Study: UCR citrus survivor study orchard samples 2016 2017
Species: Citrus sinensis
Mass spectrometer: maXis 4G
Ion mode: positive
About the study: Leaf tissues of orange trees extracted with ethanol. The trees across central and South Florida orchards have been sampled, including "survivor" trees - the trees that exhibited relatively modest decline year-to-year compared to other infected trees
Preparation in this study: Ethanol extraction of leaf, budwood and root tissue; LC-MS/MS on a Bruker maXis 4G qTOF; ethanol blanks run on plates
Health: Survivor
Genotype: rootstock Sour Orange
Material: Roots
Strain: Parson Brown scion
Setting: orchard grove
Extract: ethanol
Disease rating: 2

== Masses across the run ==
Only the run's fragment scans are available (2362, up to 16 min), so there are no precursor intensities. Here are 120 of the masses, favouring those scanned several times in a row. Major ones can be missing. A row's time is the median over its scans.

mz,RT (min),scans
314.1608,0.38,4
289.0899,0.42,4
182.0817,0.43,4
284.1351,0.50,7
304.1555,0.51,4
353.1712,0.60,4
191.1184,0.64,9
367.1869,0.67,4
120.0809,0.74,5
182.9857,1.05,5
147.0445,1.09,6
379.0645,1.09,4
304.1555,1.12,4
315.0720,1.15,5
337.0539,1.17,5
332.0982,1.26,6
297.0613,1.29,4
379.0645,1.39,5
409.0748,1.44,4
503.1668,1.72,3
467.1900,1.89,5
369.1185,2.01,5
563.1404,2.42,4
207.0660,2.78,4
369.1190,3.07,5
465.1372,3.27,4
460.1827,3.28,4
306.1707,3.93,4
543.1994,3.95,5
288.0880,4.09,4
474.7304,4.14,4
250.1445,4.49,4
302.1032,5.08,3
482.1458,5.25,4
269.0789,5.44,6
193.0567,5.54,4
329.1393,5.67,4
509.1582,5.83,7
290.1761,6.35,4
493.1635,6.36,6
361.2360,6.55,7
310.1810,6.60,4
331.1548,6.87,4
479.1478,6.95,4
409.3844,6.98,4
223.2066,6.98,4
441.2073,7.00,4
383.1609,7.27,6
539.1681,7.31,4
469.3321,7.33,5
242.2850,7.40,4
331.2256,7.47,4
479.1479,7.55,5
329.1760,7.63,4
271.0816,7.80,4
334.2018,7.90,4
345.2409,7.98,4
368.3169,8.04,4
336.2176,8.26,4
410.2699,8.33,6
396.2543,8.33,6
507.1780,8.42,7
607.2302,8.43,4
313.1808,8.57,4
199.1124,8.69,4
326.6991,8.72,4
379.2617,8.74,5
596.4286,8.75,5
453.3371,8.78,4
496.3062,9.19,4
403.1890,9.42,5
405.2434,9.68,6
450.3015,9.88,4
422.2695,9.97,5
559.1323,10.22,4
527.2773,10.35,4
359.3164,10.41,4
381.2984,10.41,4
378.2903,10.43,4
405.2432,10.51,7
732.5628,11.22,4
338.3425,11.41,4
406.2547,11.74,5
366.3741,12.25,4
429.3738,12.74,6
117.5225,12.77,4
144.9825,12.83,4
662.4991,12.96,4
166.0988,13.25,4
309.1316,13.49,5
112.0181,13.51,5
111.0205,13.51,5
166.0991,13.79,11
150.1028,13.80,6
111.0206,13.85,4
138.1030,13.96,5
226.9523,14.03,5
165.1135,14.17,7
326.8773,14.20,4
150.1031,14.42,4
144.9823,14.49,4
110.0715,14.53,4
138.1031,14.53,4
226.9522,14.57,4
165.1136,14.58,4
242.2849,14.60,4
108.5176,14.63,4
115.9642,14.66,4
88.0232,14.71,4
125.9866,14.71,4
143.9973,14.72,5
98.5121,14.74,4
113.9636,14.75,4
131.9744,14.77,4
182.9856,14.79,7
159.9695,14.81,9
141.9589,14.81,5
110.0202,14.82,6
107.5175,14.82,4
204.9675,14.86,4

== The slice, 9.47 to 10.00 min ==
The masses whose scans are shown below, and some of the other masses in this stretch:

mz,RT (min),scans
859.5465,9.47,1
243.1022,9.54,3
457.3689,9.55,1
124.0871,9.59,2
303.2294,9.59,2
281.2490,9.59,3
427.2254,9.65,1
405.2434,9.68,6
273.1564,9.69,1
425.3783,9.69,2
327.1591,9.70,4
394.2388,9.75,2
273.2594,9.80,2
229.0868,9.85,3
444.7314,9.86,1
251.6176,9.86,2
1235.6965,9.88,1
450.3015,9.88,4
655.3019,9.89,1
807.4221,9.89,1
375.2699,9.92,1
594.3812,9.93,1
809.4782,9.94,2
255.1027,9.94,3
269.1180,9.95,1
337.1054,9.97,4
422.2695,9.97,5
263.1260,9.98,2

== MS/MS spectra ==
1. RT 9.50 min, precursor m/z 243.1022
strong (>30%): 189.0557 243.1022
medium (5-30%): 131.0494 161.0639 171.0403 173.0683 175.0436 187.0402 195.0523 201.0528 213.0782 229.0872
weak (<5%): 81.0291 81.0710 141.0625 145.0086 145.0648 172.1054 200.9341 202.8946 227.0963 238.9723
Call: Likely formula C15H14O3 ([M+H]+, ion C15H15O3+). Estimated probability 0.76. Likely class: Coumarins and derivatives.
Fragment ions: 81.0710 = C6H9+; 131.0494 = C9H7O+; 145.0648 = C10H9O+ loss of C5H6O2; 187.0402 = C11H7O3+ loss of C4H8; 189.0557 = C11H9O3+ loss of C4H6; 229.0872 = C14H13O3+ loss of CH2; 243.1022 = C15H15O3+ (precursor)

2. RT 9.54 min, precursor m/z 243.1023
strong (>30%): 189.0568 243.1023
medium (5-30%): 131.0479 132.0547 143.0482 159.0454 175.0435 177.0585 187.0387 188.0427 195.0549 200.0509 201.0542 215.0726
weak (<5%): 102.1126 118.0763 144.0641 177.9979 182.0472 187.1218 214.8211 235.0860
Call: The ion is C15H15O3+.

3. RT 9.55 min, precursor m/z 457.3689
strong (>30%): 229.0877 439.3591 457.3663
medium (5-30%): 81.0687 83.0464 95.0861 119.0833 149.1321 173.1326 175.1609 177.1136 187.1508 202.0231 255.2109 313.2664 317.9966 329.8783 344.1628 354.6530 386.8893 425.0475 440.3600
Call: The ion is C30H49O3+.

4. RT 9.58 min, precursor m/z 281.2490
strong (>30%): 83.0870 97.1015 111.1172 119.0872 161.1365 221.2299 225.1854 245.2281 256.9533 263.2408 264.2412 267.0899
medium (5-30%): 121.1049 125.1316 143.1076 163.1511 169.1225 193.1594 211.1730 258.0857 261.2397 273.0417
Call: The ion is C18H33O2+.

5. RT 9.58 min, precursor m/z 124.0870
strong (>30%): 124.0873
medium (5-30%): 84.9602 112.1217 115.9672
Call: Best ion formula, uncertain: C6H10N3+. This scan alone may not settle the call.

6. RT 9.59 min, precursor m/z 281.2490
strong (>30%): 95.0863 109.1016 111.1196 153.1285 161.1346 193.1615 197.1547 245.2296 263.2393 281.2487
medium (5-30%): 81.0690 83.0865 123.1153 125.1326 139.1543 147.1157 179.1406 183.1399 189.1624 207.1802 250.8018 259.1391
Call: Best ion formula, uncertain: C18H33O2+.

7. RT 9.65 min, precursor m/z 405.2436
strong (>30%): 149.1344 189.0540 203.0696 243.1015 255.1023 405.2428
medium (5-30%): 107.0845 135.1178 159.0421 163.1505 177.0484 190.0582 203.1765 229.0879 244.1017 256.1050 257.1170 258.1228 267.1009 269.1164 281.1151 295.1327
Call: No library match. Formula: undetermined.

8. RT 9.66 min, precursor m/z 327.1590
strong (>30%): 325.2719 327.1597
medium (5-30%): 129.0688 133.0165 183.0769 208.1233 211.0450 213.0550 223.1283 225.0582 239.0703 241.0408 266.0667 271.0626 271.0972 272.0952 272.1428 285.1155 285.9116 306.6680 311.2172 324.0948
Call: Best ion formula, uncertain: C20H23O4+. This scan alone may not settle the call.

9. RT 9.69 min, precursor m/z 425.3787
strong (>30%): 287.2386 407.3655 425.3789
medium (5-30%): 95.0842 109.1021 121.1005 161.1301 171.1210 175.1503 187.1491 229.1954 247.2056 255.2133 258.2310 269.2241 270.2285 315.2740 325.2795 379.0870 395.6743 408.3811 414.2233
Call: Best ion formula, uncertain: C30H49O+. This scan alone may not settle the call.

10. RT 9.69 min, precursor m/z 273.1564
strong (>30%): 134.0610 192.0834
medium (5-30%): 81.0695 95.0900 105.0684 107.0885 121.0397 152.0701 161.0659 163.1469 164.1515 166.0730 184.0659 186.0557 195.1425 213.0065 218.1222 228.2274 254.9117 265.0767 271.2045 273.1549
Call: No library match. Formula: undetermined.

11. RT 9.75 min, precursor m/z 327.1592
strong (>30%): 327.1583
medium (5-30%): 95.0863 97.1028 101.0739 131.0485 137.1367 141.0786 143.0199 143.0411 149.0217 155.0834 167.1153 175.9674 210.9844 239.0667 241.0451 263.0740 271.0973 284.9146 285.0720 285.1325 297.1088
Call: Best ion formula, uncertain: C20H23O4+. This scan alone may not settle the call.

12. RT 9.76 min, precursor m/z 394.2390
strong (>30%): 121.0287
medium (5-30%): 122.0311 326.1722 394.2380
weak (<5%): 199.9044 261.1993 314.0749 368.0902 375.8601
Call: Best ion formula, uncertain: C25H32NO3+. Estimated probability 0.60.
Fragment ions: 121.0287 = C7H5O2+; 394.2380 = C25H32NO3+ (precursor)

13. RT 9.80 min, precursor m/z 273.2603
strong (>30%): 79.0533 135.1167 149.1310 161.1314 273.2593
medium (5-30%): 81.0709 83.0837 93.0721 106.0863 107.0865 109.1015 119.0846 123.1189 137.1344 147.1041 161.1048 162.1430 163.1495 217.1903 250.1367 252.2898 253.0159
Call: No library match. Formula: undetermined.

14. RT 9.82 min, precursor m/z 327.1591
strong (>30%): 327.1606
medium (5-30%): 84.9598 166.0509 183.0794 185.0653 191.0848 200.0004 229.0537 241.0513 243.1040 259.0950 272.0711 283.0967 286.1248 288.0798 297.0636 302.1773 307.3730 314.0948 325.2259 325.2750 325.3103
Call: Best ion formula, uncertain: C20H23O4+. This scan alone may not settle the call.

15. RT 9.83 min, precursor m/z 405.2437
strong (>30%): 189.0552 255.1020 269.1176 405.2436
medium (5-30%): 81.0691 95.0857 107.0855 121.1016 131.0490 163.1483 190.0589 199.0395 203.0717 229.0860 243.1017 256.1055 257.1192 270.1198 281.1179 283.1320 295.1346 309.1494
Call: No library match. Tentative formulas, best first: C27H33O3+ 0.80. Assuming C27H33O3+: fragments: 309.1494 C20H21O3+, 281.1179 C18H17O3+, 269.1176 C17H17O3+, 255.1020 C16H15O3+, 243.1017 C15H15O3+, 229.0860 C14H13O3+, 199.0395 C12H7O3+, 189.0552 C11H9O3+, 163.1483 C12H19+, 131.0490 C9H7O+, 121.1016 C9H13+, 107.0855 C8H11+, 95.0857 C7H11+, 81.0691 C6H9+.

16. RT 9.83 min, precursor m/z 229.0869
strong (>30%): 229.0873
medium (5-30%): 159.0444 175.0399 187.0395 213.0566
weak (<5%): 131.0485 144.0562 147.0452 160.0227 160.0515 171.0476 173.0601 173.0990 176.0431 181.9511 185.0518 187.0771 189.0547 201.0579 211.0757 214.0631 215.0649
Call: Likely formula C14H12O3 ([M+H]+, ion C14H13O3+). Estimated probability 0.80. Likely class: Coumarins and derivatives. This scan alone may not settle the call.
Fragment ions: 131.0485 = C9H7O+ loss of C5H6O2; 147.0452 = C9H7O2+ loss of C5H6O; 159.0444 = C10H7O2+ loss of C4H6O; 173.0601 = C11H9O2+ loss of C3H4O; 175.0399 = C10H7O3+ loss of C4H6; 187.0395 = C11H7O3+ loss of C3H6; 189.0547 = C11H9O3+ loss of C3H4; 211.0757 = C14H11O2+ loss of H2O; 214.0631 = C13H10O3+•; 229.0873 = C14H13O3+ (precursor)
Chance of each structure for C14H12O3 [M+H]+: Seselin, CC1(C)C=Cc2c(ccc3ccc(=O)oc23)O1, p=0.08; angenomalin, C=C(C)C1Cc2c(ccc3ccc(=O)oc23)O1, p=0.07; none of these, p=0.85

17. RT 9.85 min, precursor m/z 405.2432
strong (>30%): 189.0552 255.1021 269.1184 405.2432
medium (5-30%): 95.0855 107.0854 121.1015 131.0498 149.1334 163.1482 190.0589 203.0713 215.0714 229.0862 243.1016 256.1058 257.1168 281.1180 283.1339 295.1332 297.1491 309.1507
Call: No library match. Tentative formulas, best first: C27H33O3+ 0.30. Fragments with one fitting formula: 163.1482 C12H19+, 121.1015 C9H13+, 107.0854 C8H11+, 95.0855 C7H11+.

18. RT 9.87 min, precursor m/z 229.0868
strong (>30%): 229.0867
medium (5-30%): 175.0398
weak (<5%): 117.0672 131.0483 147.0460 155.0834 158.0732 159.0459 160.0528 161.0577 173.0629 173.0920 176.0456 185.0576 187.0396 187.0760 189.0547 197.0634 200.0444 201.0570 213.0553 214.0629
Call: Likely formula C14H12O3 ([M+H]+, ion C14H13O3+). Estimated probability 0.80. Likely class: Coumarins and derivatives. This scan alone may not settle the call.
Fragment ions: 175.0398 = C10H7O3+ loss of C4H6; 187.0396 = C11H7O3+ loss of C3H6; 187.0760 = C12H11O2+ loss of C2H2O; 189.0547 = C11H9O3+ loss of C3H4; 213.0553 = C13H9O3+ loss of CH4; 214.0629 = C13H10O3+•; 229.0867 = C14H13O3+ (precursor)
Chance of each structure for C14H12O3 [M+H]+: Seselin, CC1(C)C=Cc2c(ccc3ccc(=O)oc23)O1, p=0.08; angenomalin, C=C(C)C1Cc2c(ccc3ccc(=O)oc23)O1, p=0.07; none of these, p=0.85

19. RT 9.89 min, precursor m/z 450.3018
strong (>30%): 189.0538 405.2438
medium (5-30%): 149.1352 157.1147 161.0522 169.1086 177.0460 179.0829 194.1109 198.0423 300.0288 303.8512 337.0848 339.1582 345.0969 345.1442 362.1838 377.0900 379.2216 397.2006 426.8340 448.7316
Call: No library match. Formula: undetermined. Mass differences fit C2H7N to 405.2438. Fragments with one fitting formula: 169.1086 C7H13N4O+.

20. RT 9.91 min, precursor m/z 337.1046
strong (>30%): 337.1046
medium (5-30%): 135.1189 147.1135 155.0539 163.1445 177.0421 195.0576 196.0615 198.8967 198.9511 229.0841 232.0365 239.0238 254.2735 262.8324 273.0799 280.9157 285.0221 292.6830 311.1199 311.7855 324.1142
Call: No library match. Formula: undetermined.

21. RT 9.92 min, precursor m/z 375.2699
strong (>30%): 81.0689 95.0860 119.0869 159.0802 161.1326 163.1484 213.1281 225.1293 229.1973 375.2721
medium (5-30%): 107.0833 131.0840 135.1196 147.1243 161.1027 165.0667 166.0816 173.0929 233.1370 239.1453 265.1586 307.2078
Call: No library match. Formula: undetermined. Mass differences fit C5H8 to 307.2078. Fragments with one fitting formula: 173.0929 C7H13N2O3+, 163.1484 C12H19+, 161.1326 C12H17+, 147.1243 C5H15N4O+, 95.0860 C7H11+.

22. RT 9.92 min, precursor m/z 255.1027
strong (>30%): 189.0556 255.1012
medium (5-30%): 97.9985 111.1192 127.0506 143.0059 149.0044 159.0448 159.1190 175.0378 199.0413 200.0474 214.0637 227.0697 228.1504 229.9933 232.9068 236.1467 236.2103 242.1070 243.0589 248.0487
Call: Best ion formula, uncertain: C16H15O3+.

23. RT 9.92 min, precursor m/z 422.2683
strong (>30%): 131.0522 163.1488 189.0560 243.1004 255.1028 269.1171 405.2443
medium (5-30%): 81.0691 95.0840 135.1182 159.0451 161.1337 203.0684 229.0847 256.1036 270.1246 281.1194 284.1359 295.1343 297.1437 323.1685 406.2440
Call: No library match. Formula: undetermined. Fragments with one fitting formula: 163.1488 C12H19+.

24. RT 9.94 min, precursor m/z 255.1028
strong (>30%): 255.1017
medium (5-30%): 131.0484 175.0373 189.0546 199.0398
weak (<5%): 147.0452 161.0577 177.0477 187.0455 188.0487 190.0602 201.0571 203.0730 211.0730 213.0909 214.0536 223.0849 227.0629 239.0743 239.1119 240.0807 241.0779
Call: Best ion formula, uncertain: C16H15O3+.

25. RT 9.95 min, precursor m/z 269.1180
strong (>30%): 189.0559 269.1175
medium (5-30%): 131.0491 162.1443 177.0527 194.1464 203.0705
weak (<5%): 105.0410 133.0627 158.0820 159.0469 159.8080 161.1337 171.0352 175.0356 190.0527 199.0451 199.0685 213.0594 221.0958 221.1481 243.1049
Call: Best ion formula, uncertain: C17H17O3+. Estimated probability 0.71.
Fragment ions: 131.0491 = C9H7O+; 189.0559 = C11H9O3+ loss of C6H8; 203.0705 = C12H11O3+ loss of C5H6; 221.0958 = C16H13O+ loss of CH4O2; 269.1175 = C17H17O3+ (precursor)

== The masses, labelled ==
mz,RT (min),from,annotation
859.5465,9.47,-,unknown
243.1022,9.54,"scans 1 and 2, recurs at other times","probably C15H14O3 [M+H]+ (perhaps background, or a peak's tail)"
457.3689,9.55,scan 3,probably C30H49O3+
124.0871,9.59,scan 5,tentatively C6H10N3+
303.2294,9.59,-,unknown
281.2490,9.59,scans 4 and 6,probably C18H33O2+
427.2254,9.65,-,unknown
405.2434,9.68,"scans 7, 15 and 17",unknown
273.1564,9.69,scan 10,unknown
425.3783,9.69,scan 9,tentatively C30H49O+
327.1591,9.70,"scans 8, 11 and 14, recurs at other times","tentatively C20H23O4+ (perhaps background, or a peak's tail)"
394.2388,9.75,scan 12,tentatively C25H32NO3+
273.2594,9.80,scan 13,unknown
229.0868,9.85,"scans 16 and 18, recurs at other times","probably C14H12O3 [M+H]+ (perhaps background, or a peak's tail)"
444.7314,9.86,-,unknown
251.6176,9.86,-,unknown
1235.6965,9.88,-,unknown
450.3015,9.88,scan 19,unknown
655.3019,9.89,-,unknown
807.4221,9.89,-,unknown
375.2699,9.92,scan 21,unknown
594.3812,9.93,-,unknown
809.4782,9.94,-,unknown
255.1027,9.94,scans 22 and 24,tentatively C16H15O3+
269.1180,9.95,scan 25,tentatively C17H17O3+
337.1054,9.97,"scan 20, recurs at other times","unknown (perhaps background, or a peak's tail)"
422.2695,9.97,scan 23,unknown
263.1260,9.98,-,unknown